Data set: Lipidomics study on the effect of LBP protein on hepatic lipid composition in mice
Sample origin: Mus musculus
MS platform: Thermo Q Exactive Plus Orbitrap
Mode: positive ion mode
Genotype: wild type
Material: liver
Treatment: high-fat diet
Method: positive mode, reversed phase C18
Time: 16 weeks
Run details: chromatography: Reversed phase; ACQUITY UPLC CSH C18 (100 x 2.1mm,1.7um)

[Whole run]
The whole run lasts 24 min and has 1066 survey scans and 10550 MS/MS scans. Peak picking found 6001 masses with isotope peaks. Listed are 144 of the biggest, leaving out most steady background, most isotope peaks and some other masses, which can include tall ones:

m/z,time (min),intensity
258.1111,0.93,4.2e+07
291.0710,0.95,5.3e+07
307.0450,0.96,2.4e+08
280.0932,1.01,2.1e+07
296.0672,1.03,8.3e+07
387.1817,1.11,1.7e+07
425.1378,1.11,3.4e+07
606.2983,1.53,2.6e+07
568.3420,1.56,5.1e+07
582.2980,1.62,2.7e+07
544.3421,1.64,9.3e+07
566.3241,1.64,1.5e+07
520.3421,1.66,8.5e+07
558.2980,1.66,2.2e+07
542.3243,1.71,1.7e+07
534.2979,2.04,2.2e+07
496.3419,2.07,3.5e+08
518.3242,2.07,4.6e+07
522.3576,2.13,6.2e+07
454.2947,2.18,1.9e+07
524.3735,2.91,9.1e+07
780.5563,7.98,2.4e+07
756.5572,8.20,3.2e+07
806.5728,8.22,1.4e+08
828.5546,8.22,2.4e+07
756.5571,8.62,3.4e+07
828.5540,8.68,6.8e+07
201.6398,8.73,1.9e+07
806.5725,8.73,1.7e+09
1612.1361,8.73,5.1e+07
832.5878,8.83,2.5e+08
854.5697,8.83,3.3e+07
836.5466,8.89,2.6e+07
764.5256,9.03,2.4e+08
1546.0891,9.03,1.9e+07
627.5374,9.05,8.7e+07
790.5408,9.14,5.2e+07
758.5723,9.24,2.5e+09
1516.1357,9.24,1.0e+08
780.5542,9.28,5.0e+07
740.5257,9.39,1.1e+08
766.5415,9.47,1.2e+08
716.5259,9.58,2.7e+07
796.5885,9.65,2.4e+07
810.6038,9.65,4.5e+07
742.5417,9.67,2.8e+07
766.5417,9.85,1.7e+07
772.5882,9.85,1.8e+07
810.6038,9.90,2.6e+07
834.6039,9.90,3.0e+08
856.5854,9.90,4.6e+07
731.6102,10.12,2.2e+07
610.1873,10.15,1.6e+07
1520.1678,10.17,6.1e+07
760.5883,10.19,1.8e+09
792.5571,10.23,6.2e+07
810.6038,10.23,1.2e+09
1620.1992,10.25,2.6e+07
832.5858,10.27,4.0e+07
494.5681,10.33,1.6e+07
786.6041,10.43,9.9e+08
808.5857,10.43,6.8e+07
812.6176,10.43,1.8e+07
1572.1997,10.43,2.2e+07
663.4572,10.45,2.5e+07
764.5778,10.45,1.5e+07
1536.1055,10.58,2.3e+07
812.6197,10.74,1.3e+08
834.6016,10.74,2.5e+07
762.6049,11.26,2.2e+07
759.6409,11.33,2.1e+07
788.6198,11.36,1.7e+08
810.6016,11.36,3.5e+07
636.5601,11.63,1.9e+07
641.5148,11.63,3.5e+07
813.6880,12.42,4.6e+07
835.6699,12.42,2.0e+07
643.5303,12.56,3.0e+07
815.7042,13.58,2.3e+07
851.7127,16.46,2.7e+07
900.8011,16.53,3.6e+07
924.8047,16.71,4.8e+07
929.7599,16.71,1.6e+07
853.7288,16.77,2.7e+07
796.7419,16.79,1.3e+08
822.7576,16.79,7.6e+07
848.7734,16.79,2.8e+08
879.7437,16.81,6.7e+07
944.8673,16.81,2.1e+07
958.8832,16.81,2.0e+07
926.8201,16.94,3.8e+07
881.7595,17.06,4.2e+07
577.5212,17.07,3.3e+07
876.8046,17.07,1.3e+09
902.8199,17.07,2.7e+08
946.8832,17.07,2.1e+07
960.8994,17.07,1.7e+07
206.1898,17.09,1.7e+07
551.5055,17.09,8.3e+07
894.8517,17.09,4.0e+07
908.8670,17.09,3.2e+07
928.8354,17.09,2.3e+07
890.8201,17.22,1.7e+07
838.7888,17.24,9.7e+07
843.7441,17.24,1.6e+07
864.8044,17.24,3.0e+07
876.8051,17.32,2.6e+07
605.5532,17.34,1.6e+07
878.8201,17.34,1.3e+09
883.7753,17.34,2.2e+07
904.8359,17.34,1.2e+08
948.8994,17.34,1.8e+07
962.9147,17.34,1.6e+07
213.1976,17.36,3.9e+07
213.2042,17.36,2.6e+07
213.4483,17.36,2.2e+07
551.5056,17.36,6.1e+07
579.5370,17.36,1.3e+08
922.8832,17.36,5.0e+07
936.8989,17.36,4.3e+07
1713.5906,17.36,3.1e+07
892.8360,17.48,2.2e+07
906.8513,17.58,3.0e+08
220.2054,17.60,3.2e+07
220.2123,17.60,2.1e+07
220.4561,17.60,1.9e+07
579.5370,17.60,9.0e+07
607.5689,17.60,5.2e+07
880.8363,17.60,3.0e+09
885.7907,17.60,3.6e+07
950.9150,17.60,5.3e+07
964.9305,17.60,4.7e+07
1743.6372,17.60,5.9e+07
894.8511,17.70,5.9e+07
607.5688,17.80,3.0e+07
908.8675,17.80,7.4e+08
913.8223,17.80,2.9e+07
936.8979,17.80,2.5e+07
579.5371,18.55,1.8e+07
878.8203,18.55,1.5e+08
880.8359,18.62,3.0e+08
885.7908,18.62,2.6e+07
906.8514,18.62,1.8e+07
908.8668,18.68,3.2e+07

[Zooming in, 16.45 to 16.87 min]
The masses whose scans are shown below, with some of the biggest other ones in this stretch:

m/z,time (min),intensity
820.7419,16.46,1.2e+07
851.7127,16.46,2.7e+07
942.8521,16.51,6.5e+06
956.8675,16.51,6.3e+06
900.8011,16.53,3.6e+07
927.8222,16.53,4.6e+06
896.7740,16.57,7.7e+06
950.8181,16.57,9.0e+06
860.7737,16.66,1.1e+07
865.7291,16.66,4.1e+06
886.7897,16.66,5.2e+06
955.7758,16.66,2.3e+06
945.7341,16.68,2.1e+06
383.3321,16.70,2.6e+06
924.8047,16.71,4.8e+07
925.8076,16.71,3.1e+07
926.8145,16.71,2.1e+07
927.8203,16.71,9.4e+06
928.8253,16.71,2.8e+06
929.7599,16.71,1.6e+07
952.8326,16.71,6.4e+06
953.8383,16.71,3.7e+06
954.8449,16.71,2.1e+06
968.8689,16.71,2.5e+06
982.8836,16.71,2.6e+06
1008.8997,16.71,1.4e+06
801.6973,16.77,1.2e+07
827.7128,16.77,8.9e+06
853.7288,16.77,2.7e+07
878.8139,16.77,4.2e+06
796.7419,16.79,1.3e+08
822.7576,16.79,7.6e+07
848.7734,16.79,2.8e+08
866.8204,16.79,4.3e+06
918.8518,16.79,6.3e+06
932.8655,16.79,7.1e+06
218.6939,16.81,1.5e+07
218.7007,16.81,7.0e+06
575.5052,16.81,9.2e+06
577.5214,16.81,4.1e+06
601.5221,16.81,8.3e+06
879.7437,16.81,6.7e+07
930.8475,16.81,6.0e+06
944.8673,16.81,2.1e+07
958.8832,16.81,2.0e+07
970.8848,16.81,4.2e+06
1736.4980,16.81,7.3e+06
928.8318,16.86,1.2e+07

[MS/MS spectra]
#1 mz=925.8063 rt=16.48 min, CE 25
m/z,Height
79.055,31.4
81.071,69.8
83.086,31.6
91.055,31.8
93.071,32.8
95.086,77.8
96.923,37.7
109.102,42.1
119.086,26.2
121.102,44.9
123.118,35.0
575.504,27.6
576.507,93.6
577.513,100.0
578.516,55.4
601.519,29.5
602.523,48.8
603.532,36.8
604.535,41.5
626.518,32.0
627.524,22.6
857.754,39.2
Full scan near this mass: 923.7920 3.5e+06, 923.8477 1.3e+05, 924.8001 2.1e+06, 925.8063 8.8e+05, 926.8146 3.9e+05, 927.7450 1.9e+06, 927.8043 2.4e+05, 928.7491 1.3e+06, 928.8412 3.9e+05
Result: Composition C59H106NO6+; not identified further. (p = 0.97) Likely class: Glycerolipids. The selected precursor is its M+1 isotope peak.

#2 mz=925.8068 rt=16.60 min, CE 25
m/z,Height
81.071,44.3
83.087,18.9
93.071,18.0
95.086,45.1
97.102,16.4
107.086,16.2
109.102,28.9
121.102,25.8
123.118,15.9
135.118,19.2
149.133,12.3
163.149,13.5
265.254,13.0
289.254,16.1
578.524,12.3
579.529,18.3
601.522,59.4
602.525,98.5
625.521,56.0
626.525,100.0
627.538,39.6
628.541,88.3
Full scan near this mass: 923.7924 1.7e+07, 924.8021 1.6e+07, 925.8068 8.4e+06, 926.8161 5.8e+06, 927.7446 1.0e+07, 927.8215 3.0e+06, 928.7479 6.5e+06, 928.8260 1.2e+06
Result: Composition C59H106NO6+; not identified further. (p = 0.98) Likely class: Glycerolipids. The selected precursor is its M+1 isotope peak.

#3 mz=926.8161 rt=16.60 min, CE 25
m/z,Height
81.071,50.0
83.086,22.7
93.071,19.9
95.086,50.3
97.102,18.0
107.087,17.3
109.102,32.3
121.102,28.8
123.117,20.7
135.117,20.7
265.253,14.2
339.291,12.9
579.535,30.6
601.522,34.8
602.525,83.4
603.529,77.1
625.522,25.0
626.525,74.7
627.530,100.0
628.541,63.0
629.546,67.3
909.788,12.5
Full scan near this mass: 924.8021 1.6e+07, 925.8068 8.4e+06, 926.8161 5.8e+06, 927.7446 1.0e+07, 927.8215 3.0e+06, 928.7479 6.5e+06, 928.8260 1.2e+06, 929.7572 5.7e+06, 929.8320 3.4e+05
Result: Best ion formula, uncertain: C59H106NO6+. The selected precursor is its M+2 isotope peak. (p = 0.76)

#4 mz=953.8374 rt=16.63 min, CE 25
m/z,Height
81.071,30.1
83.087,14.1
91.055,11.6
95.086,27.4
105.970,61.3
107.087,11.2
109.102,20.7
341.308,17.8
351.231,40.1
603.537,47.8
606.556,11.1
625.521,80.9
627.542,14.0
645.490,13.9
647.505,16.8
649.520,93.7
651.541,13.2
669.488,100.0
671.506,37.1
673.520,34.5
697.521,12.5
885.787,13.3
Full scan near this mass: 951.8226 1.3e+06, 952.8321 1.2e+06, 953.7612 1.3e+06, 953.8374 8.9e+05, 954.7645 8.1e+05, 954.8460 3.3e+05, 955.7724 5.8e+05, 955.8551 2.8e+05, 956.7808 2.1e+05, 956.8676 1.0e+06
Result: Best ion formula, uncertain: C61H110NO6+. The selected precursor is its M+1 isotope peak. The spectrum may be mixed.

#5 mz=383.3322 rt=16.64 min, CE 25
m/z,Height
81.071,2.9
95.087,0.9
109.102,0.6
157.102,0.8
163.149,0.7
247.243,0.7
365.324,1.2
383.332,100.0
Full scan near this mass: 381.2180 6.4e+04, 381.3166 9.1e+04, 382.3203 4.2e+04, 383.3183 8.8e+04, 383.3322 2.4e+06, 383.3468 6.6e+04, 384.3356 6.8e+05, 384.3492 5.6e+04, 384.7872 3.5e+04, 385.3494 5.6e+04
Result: [M+H]+ of C27H42O; best candidate, uncertain: 3,5-cholestadien-7-one, CC(C)CCCC(C)C1CCC2C3C(=O)C=C4C=CCCC4(C)C3CCC12C. (p = 0.51). Likely class: Steroids and steroid derivatives.
Peak assignments:
81.071: C6H9+
95.087: C7H11+
109.102: C8H13+
157.102: C12H13+
163.149: C12H19+
365.324: C27H41+ loss of H2O
383.332: C27H43O+ (precursor)
Candidates, with the chance of each:
3,5-cholestadien-7-one, CC(C)CCCC(C)C1CCC2C3C(=O)C=C4C=CCCC4(C)C3CCC12C as [M+H]+: 0.51
CC(C)CCCC(C)C1CCC2C3=CC=C4CC(=O)CCC4(C)C3CCC21C as [M+H]+: 0.13
7-Oxocholesterol, CC(C)CCCC(C)C1CCC2C3C(=O)C=C4CC(O)CCC4(C)C3CCC12C as [M+H-H2O]+: 0.04
CC(C)CCCC(C)C1CCC2C3C(C=O)=C4C=CCCC4(C)C3CCC12C as [M+H]+: 0.04
none of these: 0.28

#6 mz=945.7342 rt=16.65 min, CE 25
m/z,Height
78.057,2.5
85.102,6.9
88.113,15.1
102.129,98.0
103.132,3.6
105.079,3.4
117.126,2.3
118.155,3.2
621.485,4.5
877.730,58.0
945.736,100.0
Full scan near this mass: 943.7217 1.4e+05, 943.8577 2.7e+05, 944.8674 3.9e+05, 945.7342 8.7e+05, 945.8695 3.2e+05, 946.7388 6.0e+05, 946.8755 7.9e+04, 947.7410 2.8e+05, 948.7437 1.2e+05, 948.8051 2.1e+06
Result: Composition C59H102KO6+; not identified further. Another ion of the same compound would help confirm this.

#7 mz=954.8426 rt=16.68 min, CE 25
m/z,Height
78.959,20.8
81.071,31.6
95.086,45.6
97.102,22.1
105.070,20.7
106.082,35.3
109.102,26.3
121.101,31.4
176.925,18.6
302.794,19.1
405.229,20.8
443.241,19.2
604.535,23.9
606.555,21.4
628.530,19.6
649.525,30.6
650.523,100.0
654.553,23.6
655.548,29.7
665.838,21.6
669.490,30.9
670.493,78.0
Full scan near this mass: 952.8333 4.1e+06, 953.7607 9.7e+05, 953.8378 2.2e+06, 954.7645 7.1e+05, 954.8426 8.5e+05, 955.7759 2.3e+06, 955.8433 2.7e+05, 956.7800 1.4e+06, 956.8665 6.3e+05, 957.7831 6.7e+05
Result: Composition C61H110NO6+; not identified further. The selected precursor is its M+2 isotope peak.

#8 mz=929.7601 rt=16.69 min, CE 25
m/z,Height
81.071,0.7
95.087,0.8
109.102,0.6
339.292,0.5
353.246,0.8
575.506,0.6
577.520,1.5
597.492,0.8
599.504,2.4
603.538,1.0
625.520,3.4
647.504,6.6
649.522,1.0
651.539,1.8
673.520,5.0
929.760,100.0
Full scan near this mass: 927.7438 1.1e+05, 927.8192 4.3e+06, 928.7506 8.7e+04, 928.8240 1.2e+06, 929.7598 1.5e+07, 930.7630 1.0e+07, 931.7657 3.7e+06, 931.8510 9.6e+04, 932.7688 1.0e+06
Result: Elutes with scan 6, and the two masses fit one molecule, C59H102O6, as [M+K]+ there and [M+Na]+ here. The ion is then C59H102NaO6+.
Peak assignments:
81.071: C6H9+
95.087: C7H11+
109.102: C8H13+
339.292: C21H39O3+
577.520: C35H70NaO4+
599.504: C37H68NaO4+
625.520: C39H70NaO4+
647.504: C41H68NaO4+
673.520: C43H70NaO4+
929.760: C59H102NaO6+ (precursor)

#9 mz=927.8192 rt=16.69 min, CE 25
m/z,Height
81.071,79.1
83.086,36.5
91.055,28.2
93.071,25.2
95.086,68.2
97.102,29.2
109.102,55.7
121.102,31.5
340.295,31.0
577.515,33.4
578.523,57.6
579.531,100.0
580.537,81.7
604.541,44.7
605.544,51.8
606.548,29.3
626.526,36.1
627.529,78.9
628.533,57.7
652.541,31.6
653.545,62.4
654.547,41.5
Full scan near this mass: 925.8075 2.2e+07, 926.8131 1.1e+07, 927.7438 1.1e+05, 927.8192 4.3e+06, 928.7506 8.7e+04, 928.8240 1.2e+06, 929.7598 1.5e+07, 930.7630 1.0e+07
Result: Best ion formula, uncertain: C58H107N2O6+. Another ion of the same compound would help confirm this. (p = 0.51).
Peak assignments:
81.071: C6H9+
83.086: C6H11+
91.055: C7H7+
93.071: C7H9+
95.086: C7H11+
97.102: C7H13+
109.102: C8H13+
121.102: C9H13+
578.523: C39H66N2O+•
579.531: C39H67N2O+
605.544: C38H71NO4+•
606.548: C38H72NO4+
627.529: C40H69NO4+•
628.533: C40H70NO4+
653.545: C42H71NO4+•

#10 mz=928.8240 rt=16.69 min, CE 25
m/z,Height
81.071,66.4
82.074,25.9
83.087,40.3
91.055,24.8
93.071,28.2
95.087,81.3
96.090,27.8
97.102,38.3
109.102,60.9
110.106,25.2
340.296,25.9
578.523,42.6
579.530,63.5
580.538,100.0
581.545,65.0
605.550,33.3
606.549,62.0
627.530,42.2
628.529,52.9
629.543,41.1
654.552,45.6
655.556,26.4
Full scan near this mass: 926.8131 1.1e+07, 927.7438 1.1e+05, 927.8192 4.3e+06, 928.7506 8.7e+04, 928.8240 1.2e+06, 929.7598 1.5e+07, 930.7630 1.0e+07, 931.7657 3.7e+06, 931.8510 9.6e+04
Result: Best ion formula, uncertain: C59H108NO6+. The selected precursor is its M+2 isotope peak. (p = 0.74)

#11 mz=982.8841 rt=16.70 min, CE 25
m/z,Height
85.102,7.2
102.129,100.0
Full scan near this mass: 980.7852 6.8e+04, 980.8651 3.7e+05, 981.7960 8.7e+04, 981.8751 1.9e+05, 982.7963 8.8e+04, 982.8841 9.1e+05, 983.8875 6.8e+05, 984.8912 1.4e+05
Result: Best ion formula, uncertain: C63H116NO6+. This scan alone may not settle the call. (p = 0.88).
Peak assignments:
85.102: C6H13+

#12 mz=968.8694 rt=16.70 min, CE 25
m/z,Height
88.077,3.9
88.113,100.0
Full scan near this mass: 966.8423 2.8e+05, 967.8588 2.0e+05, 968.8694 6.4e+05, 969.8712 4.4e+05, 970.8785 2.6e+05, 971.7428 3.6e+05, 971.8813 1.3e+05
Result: Best ion formula, uncertain: C62H114NO6+. (p = 0.83) Likely class: Glycerolipids.

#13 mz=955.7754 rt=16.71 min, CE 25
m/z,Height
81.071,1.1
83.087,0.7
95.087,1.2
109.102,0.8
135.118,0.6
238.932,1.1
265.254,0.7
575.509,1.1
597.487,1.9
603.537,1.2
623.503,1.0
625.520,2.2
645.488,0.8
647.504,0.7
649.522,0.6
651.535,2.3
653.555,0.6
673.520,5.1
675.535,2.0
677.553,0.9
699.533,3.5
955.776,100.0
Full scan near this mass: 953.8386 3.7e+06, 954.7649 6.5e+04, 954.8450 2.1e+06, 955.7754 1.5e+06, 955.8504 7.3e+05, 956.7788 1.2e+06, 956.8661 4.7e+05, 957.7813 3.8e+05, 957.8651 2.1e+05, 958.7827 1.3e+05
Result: Ion C61H104NaO6+, likely [M+Na]+ of C61H104O6; structure open. (p = 0.94). Likely class: Glycerolipids.
Peak assignments:
81.071: C6H9+
83.087: C6H11+
95.087: C7H11+
109.102: C8H13+
135.118: C10H15+
575.509: C37H67O4+
623.503: C39H68NaO4+
625.520: C39H70NaO4+
645.488: C41H66NaO4+
647.504: C41H68NaO4+
651.535: C41H72NaO4+
673.520: C43H70NaO4+
955.776: C61H104NaO6+ (precursor)

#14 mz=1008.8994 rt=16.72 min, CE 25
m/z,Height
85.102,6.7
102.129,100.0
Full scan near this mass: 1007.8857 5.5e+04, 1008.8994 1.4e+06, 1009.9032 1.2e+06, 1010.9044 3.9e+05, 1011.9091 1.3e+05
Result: Composition C65H118NO6+; not identified further. (p = 0.95). Likely class: Glycerolipids.
Peak assignments:
85.102: C6H13+

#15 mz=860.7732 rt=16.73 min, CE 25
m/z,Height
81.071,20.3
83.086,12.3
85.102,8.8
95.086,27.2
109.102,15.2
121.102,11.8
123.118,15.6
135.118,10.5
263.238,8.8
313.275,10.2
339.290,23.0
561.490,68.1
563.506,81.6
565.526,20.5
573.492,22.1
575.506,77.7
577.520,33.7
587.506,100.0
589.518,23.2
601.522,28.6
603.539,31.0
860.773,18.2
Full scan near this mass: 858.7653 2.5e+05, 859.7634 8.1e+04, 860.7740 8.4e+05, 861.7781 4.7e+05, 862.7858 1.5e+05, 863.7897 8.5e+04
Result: [M+NH4]+ of TG 51:3, C54H98O6 (rule-based lipid annotation).
Peak assignments:
81.071: C6H9+
83.086: C6H11+
85.102: C6H13+
95.086: C7H11+
109.102: C8H13+
121.102: C9H13+
123.118: C9H15+
135.118: C10H15+
263.238: C18H31O+
563.506: C36H67O4+
565.526: C36H69O4+
573.492: C37H65O4+
575.506: C37H67O4+
601.522: C39H69O4+
603.539: C39H71O4+
860.773: C54H102NO6+ (precursor)

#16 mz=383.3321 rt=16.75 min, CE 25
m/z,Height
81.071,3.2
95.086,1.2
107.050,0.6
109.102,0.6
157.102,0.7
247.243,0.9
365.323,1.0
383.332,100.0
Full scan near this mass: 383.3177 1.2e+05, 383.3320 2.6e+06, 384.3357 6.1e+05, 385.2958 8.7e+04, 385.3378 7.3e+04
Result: Composition C27H43O+; not identified further. (p = 1.00). Likely class: Steroids and steroid derivatives.
Peak assignments:
81.071: C6H9+
95.086: C7H11+
107.050: C7H7O+
109.102: C8H13+
157.102: C12H13+
365.323: C27H41+ loss of H2O
383.332: C27H43O+ (precursor)

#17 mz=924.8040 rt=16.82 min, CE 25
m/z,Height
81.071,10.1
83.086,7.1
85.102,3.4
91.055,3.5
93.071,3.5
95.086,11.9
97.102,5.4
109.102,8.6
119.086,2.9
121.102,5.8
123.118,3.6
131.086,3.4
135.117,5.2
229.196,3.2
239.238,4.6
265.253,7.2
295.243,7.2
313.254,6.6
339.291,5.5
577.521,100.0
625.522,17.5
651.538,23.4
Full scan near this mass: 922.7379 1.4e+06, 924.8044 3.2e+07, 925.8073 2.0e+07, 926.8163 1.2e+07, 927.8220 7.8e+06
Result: Comes out with scan 6, and the two masses fit one molecule, C59H102O6, as [M+K]+ there and [M+NH4]+ here. That would make the ion C59H106NO6+.

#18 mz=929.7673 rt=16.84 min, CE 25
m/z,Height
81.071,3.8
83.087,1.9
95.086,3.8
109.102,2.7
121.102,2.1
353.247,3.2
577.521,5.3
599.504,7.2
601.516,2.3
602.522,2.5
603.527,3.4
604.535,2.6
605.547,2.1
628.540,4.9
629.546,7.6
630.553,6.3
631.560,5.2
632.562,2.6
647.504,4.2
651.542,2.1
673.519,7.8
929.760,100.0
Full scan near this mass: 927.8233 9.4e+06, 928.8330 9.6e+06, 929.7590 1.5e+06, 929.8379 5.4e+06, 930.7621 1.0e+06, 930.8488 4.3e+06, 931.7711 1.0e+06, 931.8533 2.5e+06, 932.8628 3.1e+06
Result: Comes out with scan 6, and together they fit one molecule, C59H102O6, as [M+K]+ there and [M+Na]+ here. From this scan alone: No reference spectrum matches. No formula scored well. By mass alone: 121.102 C9H13+, 109.102 C8H13+, 95.086 C7H11+, 83.087 C6H11+, 81.071 C6H9+. The spectrum may be mixed.

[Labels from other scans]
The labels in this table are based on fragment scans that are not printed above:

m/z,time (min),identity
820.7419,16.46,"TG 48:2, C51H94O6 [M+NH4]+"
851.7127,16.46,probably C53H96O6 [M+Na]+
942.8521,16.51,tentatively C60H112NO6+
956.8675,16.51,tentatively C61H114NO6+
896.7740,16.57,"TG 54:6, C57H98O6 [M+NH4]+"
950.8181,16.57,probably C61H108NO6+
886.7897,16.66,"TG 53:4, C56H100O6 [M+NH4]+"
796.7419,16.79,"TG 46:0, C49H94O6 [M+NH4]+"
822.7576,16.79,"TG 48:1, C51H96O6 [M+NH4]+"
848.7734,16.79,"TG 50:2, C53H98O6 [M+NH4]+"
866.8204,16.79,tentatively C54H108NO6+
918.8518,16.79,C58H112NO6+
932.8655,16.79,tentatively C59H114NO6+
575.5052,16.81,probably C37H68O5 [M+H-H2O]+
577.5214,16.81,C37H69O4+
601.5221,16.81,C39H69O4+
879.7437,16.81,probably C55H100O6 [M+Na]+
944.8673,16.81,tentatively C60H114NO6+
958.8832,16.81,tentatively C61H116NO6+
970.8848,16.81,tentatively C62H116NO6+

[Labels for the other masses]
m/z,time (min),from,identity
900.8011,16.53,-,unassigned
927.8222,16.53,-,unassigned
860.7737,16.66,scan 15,"TG 51:3, C54H98O6 [M+NH4]+"
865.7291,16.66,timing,probably [M+Na]+ of the molecule that gives 860.7737 (TG 51:3)
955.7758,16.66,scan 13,probably C61H104O6 [M+Na]+
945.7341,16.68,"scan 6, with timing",probably [M+K]+ of the molecule that gives 924.8047 (C59H102O6)
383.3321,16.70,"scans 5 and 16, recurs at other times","tentatively 3,5-cholestadien-7-one, C27H42O [M+H]+ (perhaps background, or a peak's tail)"
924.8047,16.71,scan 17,"probably C59H106NO6+, which with 929.7599 and 945.7341 fits [M+NH4]+ of C59H102O6"
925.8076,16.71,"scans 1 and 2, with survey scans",probably an isotope peak of 924.8047
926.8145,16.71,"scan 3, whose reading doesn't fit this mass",unassigned
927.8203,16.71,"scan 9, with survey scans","probably an isotope peak of 926.8145, and not the ion that its scan alone suggests"
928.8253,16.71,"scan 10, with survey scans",probably an isotope peak of 926.8145
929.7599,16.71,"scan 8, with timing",probably [M+Na]+ of the molecule that gives 924.8047 (C59H102O6)
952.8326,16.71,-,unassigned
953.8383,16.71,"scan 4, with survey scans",probably an isotope peak of 952.8326
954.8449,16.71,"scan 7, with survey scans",probably an isotope peak of 952.8326
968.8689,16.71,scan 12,tentatively C62H114NO6+
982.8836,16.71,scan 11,tentatively C63H116NO6+
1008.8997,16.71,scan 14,C65H118NO6+
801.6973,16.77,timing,probably [M+Na]+ of the molecule that gives 796.7419 (TG 46:0)
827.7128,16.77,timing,probably [M+Na]+ of the molecule that gives 822.7576 (TG 48:1)
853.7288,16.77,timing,probably [M+Na]+ of the molecule that gives 848.7734 (TG 50:2)
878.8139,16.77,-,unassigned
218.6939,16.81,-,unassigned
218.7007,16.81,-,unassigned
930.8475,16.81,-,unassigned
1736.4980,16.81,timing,probably [2M+Na]+ of the molecule that gives 879.7437 (C55H100O6)
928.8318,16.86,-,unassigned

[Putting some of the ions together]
- At 16.66 min, 2 masses probably come from one molecule, TG 51:3 (C54H98O6): 860.7737 [M+NH4]+ and 865.7291 [M+Na]+.
- At 16.71 min, 3 masses probably come from one molecule, C59H102O6: 924.8047 [M+NH4]+, 929.7599 [M+Na]+ and 945.7341 [M+K]+.
- At 16.79 min, 2 masses probably come from one molecule, TG 50:2 (C53H98O6): 848.7734 [M+NH4]+ and 853.7288 [M+Na]+.
- At 16.79 min, 2 masses probably come from one molecule, TG 46:0 (C49H94O6): 796.7419 [M+NH4]+ and 801.6973 [M+Na]+.
- At 16.79 min, 2 masses probably come from one molecule, TG 48:1 (C51H96O6): 822.7576 [M+NH4]+ and 827.7128 [M+Na]+.
- At 16.81 min, 2 masses probably come from one molecule, C55H100O6: 879.7437 [M+Na]+ and 1736.4980 [2M+Na]+.